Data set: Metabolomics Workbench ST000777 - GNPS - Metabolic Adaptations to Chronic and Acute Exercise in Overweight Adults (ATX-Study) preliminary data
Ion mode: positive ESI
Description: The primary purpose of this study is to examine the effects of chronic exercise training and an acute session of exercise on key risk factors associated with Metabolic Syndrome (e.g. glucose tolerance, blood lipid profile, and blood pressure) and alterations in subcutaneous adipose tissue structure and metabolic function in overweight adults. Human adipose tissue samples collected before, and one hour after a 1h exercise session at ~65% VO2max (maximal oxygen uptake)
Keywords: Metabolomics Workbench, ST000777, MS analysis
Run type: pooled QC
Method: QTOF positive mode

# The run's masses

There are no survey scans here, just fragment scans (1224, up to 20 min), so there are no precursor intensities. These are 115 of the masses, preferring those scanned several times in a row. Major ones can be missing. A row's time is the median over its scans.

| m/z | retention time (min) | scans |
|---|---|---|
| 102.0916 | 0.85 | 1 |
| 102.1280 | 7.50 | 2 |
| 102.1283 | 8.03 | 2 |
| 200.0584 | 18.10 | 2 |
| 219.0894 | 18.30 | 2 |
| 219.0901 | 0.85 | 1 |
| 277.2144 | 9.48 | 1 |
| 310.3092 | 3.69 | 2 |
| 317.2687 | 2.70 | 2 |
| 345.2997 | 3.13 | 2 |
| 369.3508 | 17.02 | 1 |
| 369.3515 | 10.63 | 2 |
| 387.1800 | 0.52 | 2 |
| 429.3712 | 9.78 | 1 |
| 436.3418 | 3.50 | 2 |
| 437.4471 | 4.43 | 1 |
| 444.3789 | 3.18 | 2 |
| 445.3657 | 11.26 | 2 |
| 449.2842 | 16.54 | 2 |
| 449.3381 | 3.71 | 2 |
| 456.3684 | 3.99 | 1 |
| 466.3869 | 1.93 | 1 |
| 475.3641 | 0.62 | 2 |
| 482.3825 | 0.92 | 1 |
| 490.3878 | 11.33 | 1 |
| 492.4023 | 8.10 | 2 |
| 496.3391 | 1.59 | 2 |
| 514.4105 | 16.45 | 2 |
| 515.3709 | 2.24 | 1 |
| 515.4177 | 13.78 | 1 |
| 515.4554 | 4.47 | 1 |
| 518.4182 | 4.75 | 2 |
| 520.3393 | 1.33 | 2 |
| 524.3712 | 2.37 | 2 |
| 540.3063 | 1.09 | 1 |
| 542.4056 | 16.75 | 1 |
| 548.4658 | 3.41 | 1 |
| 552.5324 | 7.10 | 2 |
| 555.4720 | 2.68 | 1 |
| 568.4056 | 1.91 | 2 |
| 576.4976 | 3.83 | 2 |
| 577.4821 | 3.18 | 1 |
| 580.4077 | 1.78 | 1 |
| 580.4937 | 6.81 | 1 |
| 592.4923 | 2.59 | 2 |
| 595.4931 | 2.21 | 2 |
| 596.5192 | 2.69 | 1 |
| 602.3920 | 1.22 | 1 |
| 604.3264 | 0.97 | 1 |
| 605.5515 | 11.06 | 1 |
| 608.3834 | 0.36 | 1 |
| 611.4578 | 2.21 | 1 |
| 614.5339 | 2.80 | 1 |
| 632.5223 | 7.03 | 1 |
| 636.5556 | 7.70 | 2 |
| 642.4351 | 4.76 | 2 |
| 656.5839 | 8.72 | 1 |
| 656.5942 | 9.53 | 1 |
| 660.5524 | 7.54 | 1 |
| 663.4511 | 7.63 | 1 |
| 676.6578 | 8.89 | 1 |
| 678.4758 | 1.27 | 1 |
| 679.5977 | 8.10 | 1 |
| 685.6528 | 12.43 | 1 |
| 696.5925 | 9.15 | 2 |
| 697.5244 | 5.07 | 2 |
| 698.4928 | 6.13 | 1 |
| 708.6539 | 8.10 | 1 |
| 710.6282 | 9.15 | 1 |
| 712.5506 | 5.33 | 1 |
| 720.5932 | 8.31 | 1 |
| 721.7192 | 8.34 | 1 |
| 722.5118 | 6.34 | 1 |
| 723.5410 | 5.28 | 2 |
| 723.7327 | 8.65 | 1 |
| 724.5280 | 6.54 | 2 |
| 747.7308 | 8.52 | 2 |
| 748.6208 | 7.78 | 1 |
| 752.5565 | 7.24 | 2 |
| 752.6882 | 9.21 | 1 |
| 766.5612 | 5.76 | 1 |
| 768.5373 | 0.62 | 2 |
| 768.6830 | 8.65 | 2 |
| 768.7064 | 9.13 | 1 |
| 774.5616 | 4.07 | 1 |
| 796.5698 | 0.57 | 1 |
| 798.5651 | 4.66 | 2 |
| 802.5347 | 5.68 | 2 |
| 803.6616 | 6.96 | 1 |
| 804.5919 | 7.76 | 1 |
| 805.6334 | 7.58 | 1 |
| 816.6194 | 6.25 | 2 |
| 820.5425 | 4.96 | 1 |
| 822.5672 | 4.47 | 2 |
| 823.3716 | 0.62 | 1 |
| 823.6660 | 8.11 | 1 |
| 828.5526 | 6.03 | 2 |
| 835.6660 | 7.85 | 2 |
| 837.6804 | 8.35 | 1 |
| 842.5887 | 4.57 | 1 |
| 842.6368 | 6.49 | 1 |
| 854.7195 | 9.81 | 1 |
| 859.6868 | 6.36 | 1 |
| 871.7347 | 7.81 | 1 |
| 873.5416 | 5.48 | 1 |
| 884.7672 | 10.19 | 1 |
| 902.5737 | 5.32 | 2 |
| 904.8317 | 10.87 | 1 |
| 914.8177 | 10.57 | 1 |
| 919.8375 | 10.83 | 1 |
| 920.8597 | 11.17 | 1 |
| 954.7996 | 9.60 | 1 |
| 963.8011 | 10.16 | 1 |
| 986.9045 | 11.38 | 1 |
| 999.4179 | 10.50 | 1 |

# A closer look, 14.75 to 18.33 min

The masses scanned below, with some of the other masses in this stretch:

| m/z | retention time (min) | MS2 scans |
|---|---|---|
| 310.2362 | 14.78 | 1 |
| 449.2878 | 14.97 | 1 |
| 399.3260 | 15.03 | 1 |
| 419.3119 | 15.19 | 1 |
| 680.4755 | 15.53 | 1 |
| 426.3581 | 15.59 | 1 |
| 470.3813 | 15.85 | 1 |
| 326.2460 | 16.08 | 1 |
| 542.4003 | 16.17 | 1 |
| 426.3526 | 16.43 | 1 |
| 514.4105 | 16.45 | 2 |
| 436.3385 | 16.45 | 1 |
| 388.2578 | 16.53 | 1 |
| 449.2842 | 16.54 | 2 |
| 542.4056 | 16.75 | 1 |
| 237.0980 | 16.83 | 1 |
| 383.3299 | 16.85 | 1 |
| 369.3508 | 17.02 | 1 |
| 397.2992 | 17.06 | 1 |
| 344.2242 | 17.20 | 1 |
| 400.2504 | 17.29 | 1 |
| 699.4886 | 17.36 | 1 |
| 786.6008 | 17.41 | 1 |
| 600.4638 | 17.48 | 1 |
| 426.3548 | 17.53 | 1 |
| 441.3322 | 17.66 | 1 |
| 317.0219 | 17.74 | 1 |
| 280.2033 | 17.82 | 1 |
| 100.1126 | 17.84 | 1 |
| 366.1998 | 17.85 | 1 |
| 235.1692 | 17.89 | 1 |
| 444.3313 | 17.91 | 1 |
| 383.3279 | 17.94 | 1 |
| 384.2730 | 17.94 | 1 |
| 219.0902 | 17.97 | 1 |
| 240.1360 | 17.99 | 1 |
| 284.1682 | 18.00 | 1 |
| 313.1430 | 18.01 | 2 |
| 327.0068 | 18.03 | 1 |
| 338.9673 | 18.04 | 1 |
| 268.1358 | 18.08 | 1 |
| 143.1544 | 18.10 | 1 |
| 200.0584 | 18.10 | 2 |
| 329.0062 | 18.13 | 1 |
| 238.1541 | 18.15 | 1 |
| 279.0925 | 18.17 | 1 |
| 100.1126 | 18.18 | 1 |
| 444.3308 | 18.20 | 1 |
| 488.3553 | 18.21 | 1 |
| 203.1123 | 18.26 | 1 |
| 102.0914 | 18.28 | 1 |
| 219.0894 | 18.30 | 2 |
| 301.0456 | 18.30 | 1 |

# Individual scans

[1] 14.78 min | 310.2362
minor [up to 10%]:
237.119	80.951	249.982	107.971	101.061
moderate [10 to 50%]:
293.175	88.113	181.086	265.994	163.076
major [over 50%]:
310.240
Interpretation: Fragments with one fitting formula: 101.061 C5H9O2+, 88.113 C5H14N+. Formula: undetermined. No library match.

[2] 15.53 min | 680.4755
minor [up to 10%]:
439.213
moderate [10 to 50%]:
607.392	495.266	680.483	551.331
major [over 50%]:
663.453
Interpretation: [M+NH4]+ of C42H63O4P, probably Tris(2,4-di-tert-butylphenyl)phosphate, CC(C)(C)c1ccc(OP(=O)(Oc2ccc(C(C)(C)C)cc2C(C)(C)C)Oc2ccc(C(C)(C)C)cc2C(C)(C)C)c(C(C)(C)C)c1. Likely class: Organic phosphoric acids and derivatives.
Peak formulas, by exact mass:
- 495.266: C30H40O4P+
- 551.331: C34H48O4P+
- 607.392: C38H56O4P+ (C4H11N lost)
- 663.453: C42H64O4P+ (NH3 lost)
- 680.483: C42H67NO4P+ precursor
Ranked candidates for C42H63O4P [M+NH4]+:
- Tris(2,4-di-tert-butylphenyl)phosphate, CC(C)(C)c1ccc(OP(=O)(Oc2ccc(C(C)(C)C)cc2C(C)(C)C)Oc2ccc(C(C)(C)C)cc2C(C)(C)C)c(C(C)(C)C)c1 73%
- tris(3,5-ditert-butylphenyl) phosphate, CC(C)(C)c1cc(OP(=O)(Oc2cc(C(C)(C)C)cc(C(C)(C)C)c2)Oc2cc(C(C)(C)C)cc(C(C)(C)C)c2)cc(C(C)(C)C)c1 4%
- none of these 23%

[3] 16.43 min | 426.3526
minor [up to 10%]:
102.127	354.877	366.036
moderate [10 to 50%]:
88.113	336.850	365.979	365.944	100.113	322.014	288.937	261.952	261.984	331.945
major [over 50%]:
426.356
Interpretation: Fragments with one fitting formula: 102.127 C6H16N+, 100.113 C6H14N+, 88.113 C5H14N+. Formula: undetermined. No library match.

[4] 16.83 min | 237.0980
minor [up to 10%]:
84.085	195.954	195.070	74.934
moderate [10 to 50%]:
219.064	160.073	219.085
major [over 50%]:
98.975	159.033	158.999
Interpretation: Probably not a sample metabolite as such: calcium adduct ion, CaC6H19N3O4+.

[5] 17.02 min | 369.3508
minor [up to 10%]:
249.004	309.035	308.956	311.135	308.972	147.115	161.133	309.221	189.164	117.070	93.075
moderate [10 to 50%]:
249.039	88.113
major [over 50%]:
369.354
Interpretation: Fragments with one fitting formula: 161.133 C12H17+, 117.070 C9H9+. Formula: undetermined. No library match.

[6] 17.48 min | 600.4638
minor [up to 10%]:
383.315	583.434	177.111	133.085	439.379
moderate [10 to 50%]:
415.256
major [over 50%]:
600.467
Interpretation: Tentatively Polidocanol, CCCCCCCCCCCCOCCOCCOCCOCCOCCOCCOCCOCCOCCO or a related isomer (C30H62O10, [M+NH4]+). Likely class: Organooxygen compounds.
Peak formulas, by exact mass:
- 133.085: C6H13O3+
- 415.256: C18H39O10+
- 439.379: C27H51O4+
- 600.467: C30H66NO10+ precursor

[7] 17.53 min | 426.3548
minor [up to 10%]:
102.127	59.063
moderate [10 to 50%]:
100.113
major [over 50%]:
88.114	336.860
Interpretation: Fragments with one fitting formula: 102.127 C6H16N+, 100.113 C6H14N+. Formula: undetermined. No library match.

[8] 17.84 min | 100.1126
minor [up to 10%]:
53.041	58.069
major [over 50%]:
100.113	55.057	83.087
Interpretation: Ion formula C6H14N+; adduct and structure open.

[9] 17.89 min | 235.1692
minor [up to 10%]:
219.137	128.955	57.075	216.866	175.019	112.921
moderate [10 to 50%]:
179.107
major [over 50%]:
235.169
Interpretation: C15H23O2+; most likely C15H22O2 as [M+H]+. No structure assigned.
Peak formulas, by exact mass:
- 179.107: C11H15O2+ (C4H8 lost)
- 219.137: C14H19O2+ (CH4 lost)
- 235.169: C15H23O2+ precursor
Ranked candidates for C15H22O2 [M+H]+:
- CCc1ccc(C(=O)OC(CC)C(C)C)cc1 8%
- Petasol, C=C(C)C1CC2(C)C(=CC1=O)CCC(O)C2C 6%
- none of these 86%

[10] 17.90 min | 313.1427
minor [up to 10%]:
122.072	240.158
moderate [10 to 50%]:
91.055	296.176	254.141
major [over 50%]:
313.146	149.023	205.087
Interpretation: Likely Benzyl butyl phthalate, CCCCOC(=O)c1ccccc1C(=O)OCc1ccccc1 or a close isomer (C19H20O4, [M+H]+).
Peak formulas, by exact mass:
- 91.055: C7H7+
- 149.023: C8H5O3+
- 205.087: C12H13O3+
- 313.146: C19H21O4+ precursor
Ranked candidates for C19H20O4 [M+H]+:
- Benzyl butyl phthalate, CCCCOC(=O)c1ccccc1C(=O)OCc1ccccc1 44%
- none of these 56%

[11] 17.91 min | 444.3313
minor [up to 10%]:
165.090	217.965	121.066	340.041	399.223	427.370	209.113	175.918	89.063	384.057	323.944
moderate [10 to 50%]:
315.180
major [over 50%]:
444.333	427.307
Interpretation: Tentatively CC(C)(C)CC(C)(C)c1ccc(OCCOCCOCCOCCOCCO)cc1 (C24H42O6, [M+NH4]+). Likely class: Benzene and substituted derivatives. This scan alone may not settle the call.
Peak formulas, by exact mass:
- 121.066: C8H9O+
- 165.090: C10H13O2+
- 315.180: C16H27O6+
- 427.307: C24H43O6+ (NH3 lost)
- 444.333: C24H46NO6+ precursor
Ranked candidates for C24H42O6 [M+NH4]+:
- CC(C)(C)CC(C)(C)c1ccc(OCCOCCOCCOCCOCCO)cc1 70%
- CCCCCC(C)(C)c1ccc(OCCOCCOCCOCCOCCO)cc1 3%
- none of these 27%

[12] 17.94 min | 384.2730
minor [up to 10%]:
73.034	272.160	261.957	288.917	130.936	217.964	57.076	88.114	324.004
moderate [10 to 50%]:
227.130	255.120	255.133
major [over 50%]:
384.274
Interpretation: Tentative composition C21H38NO5+. This scan alone may not settle the call.

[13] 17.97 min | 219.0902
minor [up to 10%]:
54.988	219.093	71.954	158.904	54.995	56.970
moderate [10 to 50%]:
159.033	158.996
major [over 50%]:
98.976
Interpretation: Reads as metal adduct ion.

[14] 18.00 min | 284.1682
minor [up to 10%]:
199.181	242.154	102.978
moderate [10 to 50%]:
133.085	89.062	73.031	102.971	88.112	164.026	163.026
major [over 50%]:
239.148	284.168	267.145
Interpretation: Losses from the precursor: CH3NO to 239.148. Tentative formulas, best first: C11H26NO7+ 0.63. If C11H26NO7+: peaks explained: 267.145 C11H23O7+, 239.148 C10H23O6+, 133.085 C6H13O3+. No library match.

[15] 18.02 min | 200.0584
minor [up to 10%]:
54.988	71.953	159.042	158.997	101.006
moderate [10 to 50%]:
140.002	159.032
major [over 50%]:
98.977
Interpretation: Probably not a sample metabolite as such: calcium adduct ion, CaC7H14NO3+.

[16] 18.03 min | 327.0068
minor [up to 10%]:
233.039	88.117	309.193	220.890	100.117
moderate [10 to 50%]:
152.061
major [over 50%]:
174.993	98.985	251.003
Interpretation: Tentative composition C9H19Cl3O4P+.

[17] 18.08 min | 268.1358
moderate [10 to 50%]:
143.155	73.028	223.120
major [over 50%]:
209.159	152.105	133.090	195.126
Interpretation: Fragments with one fitting formula: 73.028 C3H5O2+. Formula: undetermined. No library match.

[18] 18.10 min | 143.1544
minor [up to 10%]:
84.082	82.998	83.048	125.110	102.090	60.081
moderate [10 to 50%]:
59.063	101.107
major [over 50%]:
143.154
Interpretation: C8H19N2+; most likely C8H18N2 as [M+H]+. No structure assigned.

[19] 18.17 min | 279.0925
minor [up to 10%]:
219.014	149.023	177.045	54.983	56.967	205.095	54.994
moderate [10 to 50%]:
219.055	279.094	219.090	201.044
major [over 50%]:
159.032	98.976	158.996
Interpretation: Reads as metal adduct ion.

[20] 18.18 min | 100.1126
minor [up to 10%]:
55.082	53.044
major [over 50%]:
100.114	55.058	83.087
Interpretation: Ion formula C6H14N+; adduct and structure open.

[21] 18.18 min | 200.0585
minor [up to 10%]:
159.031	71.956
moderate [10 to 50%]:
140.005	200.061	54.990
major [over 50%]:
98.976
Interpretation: Probably not a sample metabolite as such: calcium adduct ion, CaC7H14NO3+.

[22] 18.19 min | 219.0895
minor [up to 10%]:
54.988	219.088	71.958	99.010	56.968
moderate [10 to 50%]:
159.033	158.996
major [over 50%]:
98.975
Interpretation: Reads as metal adduct ion.

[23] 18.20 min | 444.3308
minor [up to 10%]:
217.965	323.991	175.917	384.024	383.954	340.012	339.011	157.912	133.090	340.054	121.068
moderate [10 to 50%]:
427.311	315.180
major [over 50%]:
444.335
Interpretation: Ion formula C24H46NO6+; adduct and structure open. This scan alone may not settle the call.

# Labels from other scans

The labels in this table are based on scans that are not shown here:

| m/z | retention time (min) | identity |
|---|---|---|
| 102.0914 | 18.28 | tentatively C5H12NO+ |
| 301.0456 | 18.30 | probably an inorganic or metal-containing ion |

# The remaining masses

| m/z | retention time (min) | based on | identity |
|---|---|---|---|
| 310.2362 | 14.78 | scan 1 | not assigned |
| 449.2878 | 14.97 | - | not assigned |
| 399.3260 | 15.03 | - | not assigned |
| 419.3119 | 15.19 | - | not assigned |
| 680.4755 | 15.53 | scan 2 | likely Tris(2,4-di-tert-butylphenyl)phosphate, C42H63O4P [M+NH4]+, usually a lab contaminant |
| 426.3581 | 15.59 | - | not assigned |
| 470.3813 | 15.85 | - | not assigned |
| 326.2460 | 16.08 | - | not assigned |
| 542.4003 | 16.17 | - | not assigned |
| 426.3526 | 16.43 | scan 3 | not assigned |
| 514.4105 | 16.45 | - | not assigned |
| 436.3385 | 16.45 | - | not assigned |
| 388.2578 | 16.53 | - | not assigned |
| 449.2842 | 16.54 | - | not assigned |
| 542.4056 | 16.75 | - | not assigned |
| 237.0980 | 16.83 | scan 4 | probably a calcium adduct ion |
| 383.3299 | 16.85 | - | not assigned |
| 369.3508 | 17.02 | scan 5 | not assigned |
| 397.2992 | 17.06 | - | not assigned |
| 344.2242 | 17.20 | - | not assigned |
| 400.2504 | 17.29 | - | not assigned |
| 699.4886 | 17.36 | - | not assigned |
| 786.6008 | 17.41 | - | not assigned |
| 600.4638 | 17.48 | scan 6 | tentatively Polidocanol or an isomer, C30H62O10 [M+NH4]+, usually a lab contaminant |
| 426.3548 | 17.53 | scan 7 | not assigned |
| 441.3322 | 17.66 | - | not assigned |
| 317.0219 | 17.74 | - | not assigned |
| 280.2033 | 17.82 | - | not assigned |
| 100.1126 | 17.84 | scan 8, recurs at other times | probably C6H14N+ (perhaps background, or a peak's tail) |
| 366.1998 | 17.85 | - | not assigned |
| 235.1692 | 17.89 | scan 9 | probably C15H22O2 [M+H]+ |
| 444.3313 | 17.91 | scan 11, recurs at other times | tentatively CC(C)(C)CC(C)(C)c1ccc(OCCOCCOCCOCCOCCO)cc1, C24H42O6 [M+NH4]+, usually a lab contaminant (perhaps background, or a peak's tail) |
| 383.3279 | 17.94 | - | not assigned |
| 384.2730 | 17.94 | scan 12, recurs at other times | tentatively C21H38NO5+ (perhaps background, or a peak's tail) |
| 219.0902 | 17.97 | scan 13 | probably a metal adduct ion |
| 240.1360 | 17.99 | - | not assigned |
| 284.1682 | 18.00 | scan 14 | not assigned |
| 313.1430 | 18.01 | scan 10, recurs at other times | likely Benzyl butyl phthalate or an isomer, C19H20O4 [M+H]+, usually a lab contaminant (perhaps background, or a peak's tail) |
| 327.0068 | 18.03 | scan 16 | tentatively C9H19Cl3O4P+ |
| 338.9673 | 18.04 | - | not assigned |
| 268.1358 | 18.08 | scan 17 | not assigned |
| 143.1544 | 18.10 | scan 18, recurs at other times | probably C8H18N2 [M+H]+ (perhaps background, or a peak's tail) |
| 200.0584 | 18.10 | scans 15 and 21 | probably a calcium adduct ion |
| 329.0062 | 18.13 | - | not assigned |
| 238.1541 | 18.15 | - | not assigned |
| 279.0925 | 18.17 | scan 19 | probably a metal adduct ion |
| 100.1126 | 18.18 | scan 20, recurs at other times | probably C6H14N+ (perhaps background, or a peak's tail) |
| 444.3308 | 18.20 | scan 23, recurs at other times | probably C24H46NO6+ (perhaps background, or a peak's tail) |
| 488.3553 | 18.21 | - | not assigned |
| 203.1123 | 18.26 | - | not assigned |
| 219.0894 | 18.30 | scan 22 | probably a metal adduct ion |